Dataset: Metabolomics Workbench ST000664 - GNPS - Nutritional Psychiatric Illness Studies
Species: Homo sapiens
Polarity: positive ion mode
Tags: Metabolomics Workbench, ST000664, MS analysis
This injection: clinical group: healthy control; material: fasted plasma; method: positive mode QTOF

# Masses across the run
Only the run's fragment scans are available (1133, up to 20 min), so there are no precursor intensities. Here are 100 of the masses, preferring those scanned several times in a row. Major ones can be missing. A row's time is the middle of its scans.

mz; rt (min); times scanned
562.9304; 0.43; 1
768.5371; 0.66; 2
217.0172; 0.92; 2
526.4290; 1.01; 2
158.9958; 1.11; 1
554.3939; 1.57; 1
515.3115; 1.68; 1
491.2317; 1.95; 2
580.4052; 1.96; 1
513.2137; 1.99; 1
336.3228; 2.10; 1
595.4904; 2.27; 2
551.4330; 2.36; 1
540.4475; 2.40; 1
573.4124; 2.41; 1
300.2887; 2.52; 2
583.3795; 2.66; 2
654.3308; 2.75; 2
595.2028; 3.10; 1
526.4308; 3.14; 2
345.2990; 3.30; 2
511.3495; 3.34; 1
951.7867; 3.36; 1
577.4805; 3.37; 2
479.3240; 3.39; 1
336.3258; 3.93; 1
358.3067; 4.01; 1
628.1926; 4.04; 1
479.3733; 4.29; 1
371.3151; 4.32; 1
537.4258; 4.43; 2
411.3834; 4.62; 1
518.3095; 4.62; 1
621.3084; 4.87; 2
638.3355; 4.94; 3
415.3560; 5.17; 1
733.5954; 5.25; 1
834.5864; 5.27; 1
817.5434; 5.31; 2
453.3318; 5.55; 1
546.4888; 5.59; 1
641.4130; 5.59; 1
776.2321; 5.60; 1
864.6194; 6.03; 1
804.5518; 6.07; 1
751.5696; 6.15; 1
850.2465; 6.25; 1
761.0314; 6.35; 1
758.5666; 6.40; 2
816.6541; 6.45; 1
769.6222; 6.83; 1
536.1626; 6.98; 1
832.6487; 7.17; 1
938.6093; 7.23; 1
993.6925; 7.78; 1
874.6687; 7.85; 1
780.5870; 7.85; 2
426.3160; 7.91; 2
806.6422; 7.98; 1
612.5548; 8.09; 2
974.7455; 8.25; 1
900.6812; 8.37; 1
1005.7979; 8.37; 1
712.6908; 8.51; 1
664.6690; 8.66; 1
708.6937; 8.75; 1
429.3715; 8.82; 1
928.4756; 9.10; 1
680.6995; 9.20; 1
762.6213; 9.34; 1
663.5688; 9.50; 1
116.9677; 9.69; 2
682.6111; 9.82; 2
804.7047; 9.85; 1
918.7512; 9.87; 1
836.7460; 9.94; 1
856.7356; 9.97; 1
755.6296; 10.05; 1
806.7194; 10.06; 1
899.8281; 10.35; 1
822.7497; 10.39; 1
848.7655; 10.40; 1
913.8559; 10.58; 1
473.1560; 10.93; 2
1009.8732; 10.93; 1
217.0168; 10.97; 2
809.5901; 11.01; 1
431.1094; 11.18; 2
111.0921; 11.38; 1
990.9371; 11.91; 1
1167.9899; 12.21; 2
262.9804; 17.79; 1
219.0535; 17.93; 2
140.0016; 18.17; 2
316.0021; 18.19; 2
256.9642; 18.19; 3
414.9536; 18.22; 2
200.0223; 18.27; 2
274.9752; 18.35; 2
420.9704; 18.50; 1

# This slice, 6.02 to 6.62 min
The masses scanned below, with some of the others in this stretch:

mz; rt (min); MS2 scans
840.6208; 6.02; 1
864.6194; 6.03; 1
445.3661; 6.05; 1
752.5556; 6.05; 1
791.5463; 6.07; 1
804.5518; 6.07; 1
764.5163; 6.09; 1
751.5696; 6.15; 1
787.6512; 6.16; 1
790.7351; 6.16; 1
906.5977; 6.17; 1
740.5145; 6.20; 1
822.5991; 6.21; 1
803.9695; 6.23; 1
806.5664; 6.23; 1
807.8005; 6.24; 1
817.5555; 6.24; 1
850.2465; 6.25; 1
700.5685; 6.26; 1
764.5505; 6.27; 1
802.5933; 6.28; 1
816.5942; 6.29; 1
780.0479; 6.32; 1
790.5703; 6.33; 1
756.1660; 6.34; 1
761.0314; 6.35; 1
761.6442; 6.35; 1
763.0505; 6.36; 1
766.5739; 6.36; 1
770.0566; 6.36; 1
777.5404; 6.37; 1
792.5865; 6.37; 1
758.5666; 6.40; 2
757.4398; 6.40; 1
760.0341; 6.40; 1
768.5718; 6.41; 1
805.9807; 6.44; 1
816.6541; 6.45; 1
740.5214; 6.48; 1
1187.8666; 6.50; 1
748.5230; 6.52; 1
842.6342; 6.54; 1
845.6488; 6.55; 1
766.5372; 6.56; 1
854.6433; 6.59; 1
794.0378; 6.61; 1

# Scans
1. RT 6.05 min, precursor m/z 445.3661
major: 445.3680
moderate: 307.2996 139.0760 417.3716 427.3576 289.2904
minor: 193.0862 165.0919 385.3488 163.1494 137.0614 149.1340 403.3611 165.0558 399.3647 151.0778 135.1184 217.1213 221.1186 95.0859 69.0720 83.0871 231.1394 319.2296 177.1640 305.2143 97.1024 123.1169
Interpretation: Composition C29H49O3+; not identified further. Estimated probability 0.98.
Fragment ions:
- 95.0859: C7H11+
- 123.1169: C9H15+
- 139.0760: C8H11O2+
- 163.1494: C12H19+
- 165.0558: C9H9O3+
- 165.0919: C10H13O2+
- 177.1640: C13H21+
- 193.0862: C11H13O3+
- 221.1186: C13H17O3+
- 231.1394: C15H19O2+
- 289.2904: C21H37+ loss of C8H12O3
- 307.2996: C21H39O+ loss of C8H10O2
- 385.3488: C27H45O+ loss of C2H4O2
- 399.3647: C28H47O+ loss of CH2O2
- 417.3716: C28H49O2+ loss of CO
- 427.3576: C29H47O2+ loss of H2O
- 445.3680: C29H49O3+ precursor

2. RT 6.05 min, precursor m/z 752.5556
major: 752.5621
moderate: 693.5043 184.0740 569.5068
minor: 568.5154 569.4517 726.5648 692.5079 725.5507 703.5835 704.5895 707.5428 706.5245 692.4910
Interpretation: Tentative composition C43H79NO7P+. Estimated probability 0.85. Likely class: Glycerophospholipids.
Fragment ions:
- 184.0740: C5H15NO4P+
- 725.5507: C42H78O7P+ loss of HCN
- 752.5621: C43H79NO7P+ precursor

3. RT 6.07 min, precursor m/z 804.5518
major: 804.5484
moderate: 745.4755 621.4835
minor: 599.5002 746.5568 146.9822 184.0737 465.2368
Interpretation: Ion C44H80NNaO8P+, likely [M+Na]+ of C44H80NO8P; structure open. Estimated probability 0.92. Likely class: Glycerophospholipids.
Fragment ions:
- 146.9822: C2H5NaO4P+
- 599.5002: C37H68NaO4+
- 745.4755: C41H71NaO8P+ loss of C3H9N
- 804.5484: C44H80NNaO8P+ precursor

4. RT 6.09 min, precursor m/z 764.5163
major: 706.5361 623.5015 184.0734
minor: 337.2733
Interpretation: Composition C43H75NO8P+; not identified further.

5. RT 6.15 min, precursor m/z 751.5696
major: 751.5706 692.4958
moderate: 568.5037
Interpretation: Composition C41H81N2NaO6P+; not identified further. A better scan would help confirm this.

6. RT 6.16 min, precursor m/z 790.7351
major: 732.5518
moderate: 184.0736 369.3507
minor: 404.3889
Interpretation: Tentative composition C54H96NO2+. Some main peaks are unassigned, so the spectrum may be mixed.

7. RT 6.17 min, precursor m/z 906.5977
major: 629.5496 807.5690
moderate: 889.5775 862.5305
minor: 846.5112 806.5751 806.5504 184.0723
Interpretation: Composition C47H89NO13P+; not identified further. Estimated probability 1.00. Likely class: Glycerophospholipids.
Fragment ions:
- 629.5496: C41H73O4+
- 889.5775: C47H86O13P+ loss of NH3

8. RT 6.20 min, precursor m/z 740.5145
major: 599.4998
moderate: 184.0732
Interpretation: Tentative composition C41H75NO8P+. A better scan would help confirm this.

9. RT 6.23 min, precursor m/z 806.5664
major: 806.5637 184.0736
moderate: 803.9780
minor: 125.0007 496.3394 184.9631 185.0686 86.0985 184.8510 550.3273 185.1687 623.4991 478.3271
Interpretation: Fragments are those of a phosphatidylcholine. Mass fits PC 38:6, C46H80NO8P, as [M+H]+.
Fragment ions:
- 125.0007: C2H6O4P+
- 184.0736: C5H15NO4P+
- 496.3394: C24H51NO7P+
- 550.3273: C30H49NO6P+
- 806.5637: C46H81NO8P+ precursor

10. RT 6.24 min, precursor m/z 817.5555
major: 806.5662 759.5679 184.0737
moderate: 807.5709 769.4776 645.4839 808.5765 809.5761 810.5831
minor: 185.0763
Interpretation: Tentative composition C45H80NNaO8P+. The selected precursor is its M+1 isotope peak.

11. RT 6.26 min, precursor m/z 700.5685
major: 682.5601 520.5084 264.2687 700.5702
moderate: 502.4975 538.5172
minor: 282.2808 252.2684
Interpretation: hexosylceramide; HexCer 18:1;O2/16:0; C40H77NO8; [M+H]+.
Fragment ions:
- 264.2687: C18H34N+
- 282.2808: C18H36NO+
- 502.4975: C34H64NO+ loss of C6H14O7
- 520.5084: C34H66NO2+ loss of C6H12O6
- 682.5601: C40H76NO7+ loss of H2O
- 700.5702: C40H78NO8+ precursor

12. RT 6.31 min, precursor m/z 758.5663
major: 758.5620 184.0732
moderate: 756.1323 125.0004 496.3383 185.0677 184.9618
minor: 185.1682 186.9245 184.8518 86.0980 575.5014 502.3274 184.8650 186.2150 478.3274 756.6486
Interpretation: Lipid: PC 34:2 (C42H80NO8P, [M+H]+).
Fragment ions:
- 125.0004: C2H6O4P+
- 184.0732: C5H15NO4P+
- 185.0677: C8H11NO4+•
- 496.3383: C24H51NO7P+
- 502.3274: C26H49NO6P+
- 575.5014: C37H67O4+ loss of C5H14NO4P
- 758.5620: C42H81NO8P+ precursor

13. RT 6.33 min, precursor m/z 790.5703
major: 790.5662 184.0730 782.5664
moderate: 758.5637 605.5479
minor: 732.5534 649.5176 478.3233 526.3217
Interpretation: Lipid: PC O-38:7 (C46H80NO7P, [M+H]+). Only the total of carbons and double bonds is known.
Fragment ions:
- 184.0730: C5H15NO4P+

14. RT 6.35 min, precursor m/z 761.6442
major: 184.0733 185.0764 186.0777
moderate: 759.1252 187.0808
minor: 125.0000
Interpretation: Ion C43H90N2O6P+, likely [M+H]+ of C43H89N2O6P; structure open. Estimated probability 0.87.
Fragment ions:
- 184.0733: C5H15NO4P+

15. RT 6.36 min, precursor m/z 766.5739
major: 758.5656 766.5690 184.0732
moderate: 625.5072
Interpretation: Composition C44H81NO7P+; not identified further. Some main peaks are unassigned, so the spectrum may be mixed.

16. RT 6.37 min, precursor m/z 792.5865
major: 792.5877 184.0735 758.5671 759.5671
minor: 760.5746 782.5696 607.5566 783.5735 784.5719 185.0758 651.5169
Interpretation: Level 3: PC O-38:6 | C46H82NO7P | [M+H]+. Only the total of carbons and double bonds is known.
Fragment ions:
- 184.0735: C5H15NO4P+
- 792.5877: C46H83NO7P+ precursor

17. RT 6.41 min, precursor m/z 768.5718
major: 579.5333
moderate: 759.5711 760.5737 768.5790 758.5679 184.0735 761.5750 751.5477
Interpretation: Fragments are those of a phosphatidylglycerol (or its isomer BMP). Mass fits PG 34:0, C40H79O10P, as [M+NH4]+.
Fragment ions:
- 579.5333: C37H71O4+
- 751.5477: C40H80O10P+ loss of NH3
- 768.5790: C40H83NO10P+ precursor

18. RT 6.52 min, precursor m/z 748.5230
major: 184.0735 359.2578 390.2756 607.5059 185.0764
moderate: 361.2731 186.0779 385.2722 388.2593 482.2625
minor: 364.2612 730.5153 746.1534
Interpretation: Composition C43H75NO7P+; not identified further. Estimated probability 1.00. Likely class: Glycerophospholipids.
Fragment ions:
- 184.0735: C5H15NO4P+
- 359.2578: C23H35O3+
- 361.2731: C23H37O3+
- 364.2612: C18H39NO4P+
- 385.2722: C18H42O6P+
- 390.2756: C20H41NO4P+

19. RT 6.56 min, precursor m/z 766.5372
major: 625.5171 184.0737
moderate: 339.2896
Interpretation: Composition C43H77NO8P+; not identified further.

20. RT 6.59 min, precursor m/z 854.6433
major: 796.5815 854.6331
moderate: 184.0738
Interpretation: Tentative composition C52H88NO8+. This ion alone may not settle the call.

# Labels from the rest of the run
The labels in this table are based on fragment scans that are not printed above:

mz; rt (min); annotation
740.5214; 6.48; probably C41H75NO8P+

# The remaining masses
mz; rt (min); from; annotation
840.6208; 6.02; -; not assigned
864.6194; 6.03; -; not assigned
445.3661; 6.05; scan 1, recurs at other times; C29H49O3+ (perhaps background, or a peak's tail)
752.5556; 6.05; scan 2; tentatively C43H79NO7P+
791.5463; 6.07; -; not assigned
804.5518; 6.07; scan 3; probably C44H80NO8P [M+Na]+
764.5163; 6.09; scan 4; probably C43H75NO8P+
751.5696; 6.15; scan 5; probably C41H81N2NaO6P+
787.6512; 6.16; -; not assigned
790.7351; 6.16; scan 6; tentatively C54H96NO2+ (the spectrum may be mixed)
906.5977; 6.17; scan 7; C47H89NO13P+
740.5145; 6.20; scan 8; tentatively C41H75NO8P+
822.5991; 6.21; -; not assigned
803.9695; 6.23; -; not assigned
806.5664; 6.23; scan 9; PC 38:6, C46H80NO8P [M+H]+
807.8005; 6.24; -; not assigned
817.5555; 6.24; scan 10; perhaps an isotope peak of C45H80NNaO8P+
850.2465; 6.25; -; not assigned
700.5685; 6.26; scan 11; HexCer 18:1;O2/16:0, C40H77NO8 [M+H]+
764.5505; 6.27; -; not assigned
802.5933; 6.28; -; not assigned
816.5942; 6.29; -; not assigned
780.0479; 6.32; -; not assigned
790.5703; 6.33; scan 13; PC O-38:7, C46H80NO7P [M+H]+
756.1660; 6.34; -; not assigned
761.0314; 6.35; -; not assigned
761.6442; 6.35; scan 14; probably C43H89N2O6P [M+H]+
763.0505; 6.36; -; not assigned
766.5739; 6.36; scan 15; probably C44H81NO7P+ (the spectrum may be mixed)
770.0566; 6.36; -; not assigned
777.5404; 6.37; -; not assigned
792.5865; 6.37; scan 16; PC O-38:6, C46H82NO7P [M+H]+
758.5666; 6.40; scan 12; PC 34:2, C42H80NO8P [M+H]+
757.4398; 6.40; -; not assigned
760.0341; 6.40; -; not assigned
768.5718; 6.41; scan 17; PG 34:0 or its isomer BMP, C40H79O10P [M+NH4]+
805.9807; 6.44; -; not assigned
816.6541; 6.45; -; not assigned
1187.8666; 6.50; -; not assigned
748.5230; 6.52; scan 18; C43H75NO7P+
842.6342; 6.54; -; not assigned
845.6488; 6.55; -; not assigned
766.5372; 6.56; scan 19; probably C43H77NO8P+
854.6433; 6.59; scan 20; tentatively C52H88NO8+
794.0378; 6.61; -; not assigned